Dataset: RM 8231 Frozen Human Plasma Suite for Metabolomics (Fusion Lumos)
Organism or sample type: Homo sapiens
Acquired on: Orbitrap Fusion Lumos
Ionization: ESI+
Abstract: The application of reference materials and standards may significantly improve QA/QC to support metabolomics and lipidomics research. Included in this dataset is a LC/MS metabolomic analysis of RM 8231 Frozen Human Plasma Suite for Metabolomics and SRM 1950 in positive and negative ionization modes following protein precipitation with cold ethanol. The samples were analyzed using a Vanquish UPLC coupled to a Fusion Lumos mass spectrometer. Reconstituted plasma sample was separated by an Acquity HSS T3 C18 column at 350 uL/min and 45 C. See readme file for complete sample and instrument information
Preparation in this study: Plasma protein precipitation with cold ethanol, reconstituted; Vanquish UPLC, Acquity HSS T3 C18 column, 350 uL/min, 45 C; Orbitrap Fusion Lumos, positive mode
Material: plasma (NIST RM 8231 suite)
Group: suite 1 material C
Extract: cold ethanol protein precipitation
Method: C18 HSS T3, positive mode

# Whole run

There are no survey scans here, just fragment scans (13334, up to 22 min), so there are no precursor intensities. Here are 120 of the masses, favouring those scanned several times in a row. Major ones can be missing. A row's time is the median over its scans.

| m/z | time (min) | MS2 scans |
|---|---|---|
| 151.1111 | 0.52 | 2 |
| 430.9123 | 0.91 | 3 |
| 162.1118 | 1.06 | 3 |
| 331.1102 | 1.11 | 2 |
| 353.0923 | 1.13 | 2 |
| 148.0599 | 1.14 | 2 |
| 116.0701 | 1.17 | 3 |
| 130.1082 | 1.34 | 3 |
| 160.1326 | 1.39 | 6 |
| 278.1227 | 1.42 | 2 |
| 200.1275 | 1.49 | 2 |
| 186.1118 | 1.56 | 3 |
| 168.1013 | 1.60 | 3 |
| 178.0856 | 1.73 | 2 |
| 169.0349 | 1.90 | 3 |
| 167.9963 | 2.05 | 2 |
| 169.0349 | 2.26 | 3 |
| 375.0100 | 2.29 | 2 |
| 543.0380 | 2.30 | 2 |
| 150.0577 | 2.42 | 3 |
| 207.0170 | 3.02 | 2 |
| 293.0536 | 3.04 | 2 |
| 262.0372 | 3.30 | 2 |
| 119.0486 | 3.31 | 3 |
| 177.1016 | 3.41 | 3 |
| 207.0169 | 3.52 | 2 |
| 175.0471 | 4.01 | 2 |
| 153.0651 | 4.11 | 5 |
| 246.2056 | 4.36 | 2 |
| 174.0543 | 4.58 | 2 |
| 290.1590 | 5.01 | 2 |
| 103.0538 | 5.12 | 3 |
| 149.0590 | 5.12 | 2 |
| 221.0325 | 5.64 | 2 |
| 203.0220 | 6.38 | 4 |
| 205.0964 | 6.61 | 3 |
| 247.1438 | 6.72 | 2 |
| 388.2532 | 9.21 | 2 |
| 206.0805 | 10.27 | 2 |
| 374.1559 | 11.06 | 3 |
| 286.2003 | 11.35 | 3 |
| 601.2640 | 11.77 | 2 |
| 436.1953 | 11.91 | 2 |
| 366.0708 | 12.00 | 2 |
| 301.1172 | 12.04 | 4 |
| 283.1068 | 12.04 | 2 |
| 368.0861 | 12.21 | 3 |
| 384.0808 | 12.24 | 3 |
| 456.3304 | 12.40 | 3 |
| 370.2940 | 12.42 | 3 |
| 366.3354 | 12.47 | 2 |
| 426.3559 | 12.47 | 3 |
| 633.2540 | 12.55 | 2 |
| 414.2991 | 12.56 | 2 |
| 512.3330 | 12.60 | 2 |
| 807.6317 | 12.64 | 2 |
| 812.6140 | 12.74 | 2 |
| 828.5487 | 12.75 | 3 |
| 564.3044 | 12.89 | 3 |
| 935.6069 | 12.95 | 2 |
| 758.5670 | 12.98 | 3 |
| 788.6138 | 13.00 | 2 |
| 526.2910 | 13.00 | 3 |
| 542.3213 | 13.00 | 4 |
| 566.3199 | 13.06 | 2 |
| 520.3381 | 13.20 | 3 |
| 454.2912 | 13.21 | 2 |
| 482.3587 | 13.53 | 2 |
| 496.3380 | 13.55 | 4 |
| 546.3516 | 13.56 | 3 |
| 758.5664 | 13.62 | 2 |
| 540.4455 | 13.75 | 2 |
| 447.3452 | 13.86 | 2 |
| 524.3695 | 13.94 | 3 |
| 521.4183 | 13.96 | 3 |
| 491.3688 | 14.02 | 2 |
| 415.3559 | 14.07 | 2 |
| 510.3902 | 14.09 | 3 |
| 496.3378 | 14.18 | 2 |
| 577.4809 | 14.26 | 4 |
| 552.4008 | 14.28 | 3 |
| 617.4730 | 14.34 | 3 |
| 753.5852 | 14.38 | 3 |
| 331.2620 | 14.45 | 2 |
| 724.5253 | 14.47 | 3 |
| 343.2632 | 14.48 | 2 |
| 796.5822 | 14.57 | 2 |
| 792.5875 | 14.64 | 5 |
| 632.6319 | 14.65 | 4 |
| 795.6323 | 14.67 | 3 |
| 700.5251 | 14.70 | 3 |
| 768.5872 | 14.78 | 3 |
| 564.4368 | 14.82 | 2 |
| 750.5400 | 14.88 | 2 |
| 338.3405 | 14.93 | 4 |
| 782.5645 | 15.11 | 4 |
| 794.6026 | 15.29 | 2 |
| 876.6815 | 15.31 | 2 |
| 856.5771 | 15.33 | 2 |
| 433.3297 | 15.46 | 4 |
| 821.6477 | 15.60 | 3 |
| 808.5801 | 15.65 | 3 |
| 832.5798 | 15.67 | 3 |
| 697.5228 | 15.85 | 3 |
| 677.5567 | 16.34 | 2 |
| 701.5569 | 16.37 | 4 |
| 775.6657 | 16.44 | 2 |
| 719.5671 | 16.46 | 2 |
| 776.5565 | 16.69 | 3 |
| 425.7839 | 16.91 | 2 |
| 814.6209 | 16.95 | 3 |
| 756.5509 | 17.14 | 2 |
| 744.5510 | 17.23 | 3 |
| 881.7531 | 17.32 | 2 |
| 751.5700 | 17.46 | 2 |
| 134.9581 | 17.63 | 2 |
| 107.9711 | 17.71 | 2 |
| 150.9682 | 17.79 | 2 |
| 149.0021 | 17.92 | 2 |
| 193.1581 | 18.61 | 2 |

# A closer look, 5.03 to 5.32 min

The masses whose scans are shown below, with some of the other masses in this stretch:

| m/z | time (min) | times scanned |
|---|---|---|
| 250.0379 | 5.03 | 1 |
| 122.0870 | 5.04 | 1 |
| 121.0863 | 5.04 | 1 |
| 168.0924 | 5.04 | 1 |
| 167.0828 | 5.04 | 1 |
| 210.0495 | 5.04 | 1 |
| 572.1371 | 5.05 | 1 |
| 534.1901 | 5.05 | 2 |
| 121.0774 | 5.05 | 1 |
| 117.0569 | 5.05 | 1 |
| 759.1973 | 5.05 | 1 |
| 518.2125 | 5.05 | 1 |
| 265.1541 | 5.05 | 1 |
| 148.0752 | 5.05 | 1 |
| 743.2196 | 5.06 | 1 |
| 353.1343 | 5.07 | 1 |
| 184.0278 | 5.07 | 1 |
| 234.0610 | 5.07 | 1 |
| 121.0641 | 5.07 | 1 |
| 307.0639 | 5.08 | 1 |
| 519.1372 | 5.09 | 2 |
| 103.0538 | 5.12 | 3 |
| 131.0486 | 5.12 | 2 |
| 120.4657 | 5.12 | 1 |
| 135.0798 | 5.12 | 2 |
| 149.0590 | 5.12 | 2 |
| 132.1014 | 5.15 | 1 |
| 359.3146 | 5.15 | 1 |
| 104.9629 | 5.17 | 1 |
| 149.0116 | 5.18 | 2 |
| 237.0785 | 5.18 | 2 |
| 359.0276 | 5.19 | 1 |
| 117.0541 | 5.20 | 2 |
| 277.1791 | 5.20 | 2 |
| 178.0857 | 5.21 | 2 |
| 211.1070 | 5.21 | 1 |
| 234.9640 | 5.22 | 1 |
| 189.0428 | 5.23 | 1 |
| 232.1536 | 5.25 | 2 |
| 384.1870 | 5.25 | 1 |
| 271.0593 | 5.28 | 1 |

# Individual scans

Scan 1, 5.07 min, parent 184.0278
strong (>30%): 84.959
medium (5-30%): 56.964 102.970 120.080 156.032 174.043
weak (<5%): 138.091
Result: Reads as inorganic or metal-containing ion.

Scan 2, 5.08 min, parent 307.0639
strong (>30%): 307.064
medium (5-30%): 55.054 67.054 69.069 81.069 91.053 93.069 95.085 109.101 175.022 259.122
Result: Precursor loses C5H8O4 to 175.022. Low-mass fragments fit 95.085 C7H11+, 93.069 C7H9+, 81.069 C6H9+, 69.069 C5H9+, 67.054 C5H7+, 55.054 C4H7+. Candidate ion formulas, none certain: C10H12N4NaO6+ 0.12. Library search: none.

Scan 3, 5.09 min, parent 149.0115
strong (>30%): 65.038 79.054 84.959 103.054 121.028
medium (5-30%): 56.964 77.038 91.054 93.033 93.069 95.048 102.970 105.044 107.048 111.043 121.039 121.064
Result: Precursor loses C2H6O to 102.970. No formula scored well. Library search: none.

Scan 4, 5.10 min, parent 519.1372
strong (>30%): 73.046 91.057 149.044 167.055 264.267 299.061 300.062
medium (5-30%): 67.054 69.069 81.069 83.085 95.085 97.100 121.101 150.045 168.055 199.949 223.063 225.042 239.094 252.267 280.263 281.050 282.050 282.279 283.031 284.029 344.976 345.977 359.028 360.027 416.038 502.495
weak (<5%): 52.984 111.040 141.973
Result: Low-mass fragments fit 97.100 C7H13+, 95.085 C7H11+, 83.085 C6H11+, 81.069 C6H9+, 69.069 C5H9+, 67.054 C5H7+. No formula scored well. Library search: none.

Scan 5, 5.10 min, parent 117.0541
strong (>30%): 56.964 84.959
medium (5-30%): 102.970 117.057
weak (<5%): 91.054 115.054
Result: Ion formula probably C5H9O3+. This spectrum alone may not be enough to confirm it. Much of the strong signal is not assigned to this ion.

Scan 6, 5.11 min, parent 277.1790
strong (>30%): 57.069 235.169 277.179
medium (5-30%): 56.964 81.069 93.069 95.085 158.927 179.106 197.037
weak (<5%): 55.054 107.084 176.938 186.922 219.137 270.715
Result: C17H25O3+; most likely C17H24O3 as [M+H]+. No structure assigned.
Candidates for C17H24O3 [M+H]+, with the chance of each: 29% (2,6-ditert-butyl-4-formylphenyl) acetate, CC(=O)Oc1c(C(C)(C)C)cc(C=O)cc1C(C)(C)C; 5% (2,4-ditert-butyl-6-formylphenyl) acetate, CC(=O)Oc1c(C=O)cc(C(C)(C)C)cc1C(C)(C)C; 3% (3,6-ditert-butyl-2-formylphenyl) acetate, CC(=O)Oc1c(C(C)(C)C)ccc(C(C)(C)C)c1C=O; 3% CC(=O)OC=C1C=C(C(C)(C)C)C(=O)C(C(C)(C)C)=C1; 60% something else
Peaks: 57.069 C4H9+; 81.069 C6H9+; 93.069 C7H9+; 95.085 C7H11+; 107.084 C8H11+; 179.106 C11H15O2+ loss of C6H10O; 235.169 C15H23O2+ loss of C2H2O; 277.179 C17H25O3+ (precursor)

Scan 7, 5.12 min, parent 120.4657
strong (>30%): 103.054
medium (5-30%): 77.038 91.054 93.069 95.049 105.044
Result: No formula scored well. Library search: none.

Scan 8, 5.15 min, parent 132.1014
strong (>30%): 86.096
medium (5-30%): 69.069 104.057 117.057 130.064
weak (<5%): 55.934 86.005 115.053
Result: [M+H]+ of C6H13NO2; a weak lead is Isoleucine, CCC(C)C(N)C(=O)O or something close to it.
Peaks: 69.069 C5H9+ loss of CH5NO2; 86.096 C5H12N+ loss of CH2O2

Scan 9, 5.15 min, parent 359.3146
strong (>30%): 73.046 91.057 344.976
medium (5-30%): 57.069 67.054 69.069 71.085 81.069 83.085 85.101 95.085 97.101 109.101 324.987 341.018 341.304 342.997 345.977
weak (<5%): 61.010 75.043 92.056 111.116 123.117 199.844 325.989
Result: The ion is C21H43O4+. Much of the strong signal is not assigned to this ion.

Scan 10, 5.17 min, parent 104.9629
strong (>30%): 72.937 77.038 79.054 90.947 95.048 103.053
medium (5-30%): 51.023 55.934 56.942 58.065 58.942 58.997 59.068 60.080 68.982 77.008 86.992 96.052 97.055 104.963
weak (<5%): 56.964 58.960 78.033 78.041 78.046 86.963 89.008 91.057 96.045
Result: Precursor loses CH4O to 72.937. No formula scored well. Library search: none.

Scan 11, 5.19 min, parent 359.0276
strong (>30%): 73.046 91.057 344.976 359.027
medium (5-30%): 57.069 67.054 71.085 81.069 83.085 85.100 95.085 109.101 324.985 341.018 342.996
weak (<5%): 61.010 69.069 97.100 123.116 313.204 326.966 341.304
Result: Low-mass fragments fit 109.101 C8H13+, 97.100 C7H13+, 95.085 C7H11+, 85.100 C6H13+, 83.085 C6H11+, 81.069 C6H9+, 71.085 C5H11+, 69.069 C5H9+, 67.054 C5H7+, 57.069 C4H9+. No formula scored well. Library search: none.

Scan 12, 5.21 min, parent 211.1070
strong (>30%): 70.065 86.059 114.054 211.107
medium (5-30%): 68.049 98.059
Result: [M+H]+ of C10H14N2O3; a weak lead is Cyclic-Pro-hyp, O=C1C2CC(O)CN2C(=O)C2CCCN12 or something close to it. Class: Carboxylic acids and derivatives.
Peaks: 68.049 C4H6N+; 70.065 C4H8N+; 86.059 C4H8NO+; 98.059 C5H8NO+; 114.054 C5H8NO2+ loss of C5H7NO; 211.107 C10H15N2O3+ (precursor)

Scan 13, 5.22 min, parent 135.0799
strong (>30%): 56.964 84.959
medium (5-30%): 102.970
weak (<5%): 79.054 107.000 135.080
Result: The ion is C9H11O+. This scan alone may not settle the call. Much of the strong signal is not assigned to this ion.

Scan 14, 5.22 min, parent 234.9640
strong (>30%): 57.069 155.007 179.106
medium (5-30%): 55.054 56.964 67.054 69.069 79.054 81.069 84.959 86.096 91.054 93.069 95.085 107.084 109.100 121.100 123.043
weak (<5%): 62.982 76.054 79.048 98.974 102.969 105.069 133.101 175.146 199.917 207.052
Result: Precursor loses SO3 to 155.007. No formula scored well. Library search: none.

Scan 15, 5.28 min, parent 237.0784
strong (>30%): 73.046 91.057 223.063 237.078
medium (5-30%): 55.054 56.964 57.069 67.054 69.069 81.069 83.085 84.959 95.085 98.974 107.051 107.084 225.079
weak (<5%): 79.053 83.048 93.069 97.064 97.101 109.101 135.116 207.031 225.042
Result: Reads as siloxane background ion.

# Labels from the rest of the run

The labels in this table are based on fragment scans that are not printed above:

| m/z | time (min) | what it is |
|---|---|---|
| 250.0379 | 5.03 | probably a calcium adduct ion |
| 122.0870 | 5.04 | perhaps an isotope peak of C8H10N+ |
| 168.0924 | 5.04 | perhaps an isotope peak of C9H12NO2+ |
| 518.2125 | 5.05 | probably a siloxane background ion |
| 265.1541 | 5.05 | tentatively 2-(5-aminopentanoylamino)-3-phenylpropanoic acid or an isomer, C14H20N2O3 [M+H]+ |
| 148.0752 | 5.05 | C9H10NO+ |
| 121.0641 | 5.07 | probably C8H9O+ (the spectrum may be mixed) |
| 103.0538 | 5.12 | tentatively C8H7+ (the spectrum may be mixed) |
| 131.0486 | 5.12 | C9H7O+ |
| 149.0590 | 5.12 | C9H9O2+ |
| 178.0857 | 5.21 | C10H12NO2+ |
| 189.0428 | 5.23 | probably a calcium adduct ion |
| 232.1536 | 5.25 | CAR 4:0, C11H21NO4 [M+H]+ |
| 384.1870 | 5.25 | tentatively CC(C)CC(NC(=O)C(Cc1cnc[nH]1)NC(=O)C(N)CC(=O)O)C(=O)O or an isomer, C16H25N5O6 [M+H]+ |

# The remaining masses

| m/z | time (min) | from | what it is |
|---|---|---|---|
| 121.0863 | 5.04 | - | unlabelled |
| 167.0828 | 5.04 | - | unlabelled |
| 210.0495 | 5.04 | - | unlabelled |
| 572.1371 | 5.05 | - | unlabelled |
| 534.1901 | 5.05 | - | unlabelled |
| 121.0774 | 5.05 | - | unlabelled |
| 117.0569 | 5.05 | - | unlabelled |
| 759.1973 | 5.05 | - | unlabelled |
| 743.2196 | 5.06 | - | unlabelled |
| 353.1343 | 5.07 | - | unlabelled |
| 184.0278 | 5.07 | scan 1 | probably an inorganic or metal-containing ion |
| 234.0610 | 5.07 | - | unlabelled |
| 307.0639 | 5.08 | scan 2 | unlabelled |
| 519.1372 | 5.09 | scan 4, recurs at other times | unlabelled (perhaps background, or a peak's tail) |
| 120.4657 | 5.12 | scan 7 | unlabelled |
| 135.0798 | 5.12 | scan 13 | probably C9H11O+ (the spectrum may be mixed) |
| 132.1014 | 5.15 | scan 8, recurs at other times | tentatively Isoleucine or an isomer, C6H13NO2 [M+H]+ (perhaps background, or a peak's tail) |
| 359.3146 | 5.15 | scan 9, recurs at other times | probably C21H43O4+ (the spectrum may be mixed) (perhaps background, or a peak's tail) |
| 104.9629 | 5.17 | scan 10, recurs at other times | unlabelled (perhaps background, or a peak's tail) |
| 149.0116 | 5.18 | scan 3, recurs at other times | unlabelled (perhaps background, or a peak's tail) |
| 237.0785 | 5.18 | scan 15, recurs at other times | probably a siloxane background ion (perhaps background, or a peak's tail) |
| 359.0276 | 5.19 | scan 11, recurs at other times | unlabelled (perhaps background, or a peak's tail) |
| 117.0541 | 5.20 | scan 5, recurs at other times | tentatively C5H9O3+ (the spectrum may be mixed) (perhaps background, or a peak's tail) |
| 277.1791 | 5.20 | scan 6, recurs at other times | probably C17H24O3 [M+H]+ (perhaps background, or a peak's tail) |
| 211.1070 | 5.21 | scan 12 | tentatively Cyclic-Pro-hyp or an isomer, C10H14N2O3 [M+H]+ |
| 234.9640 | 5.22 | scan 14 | unlabelled |
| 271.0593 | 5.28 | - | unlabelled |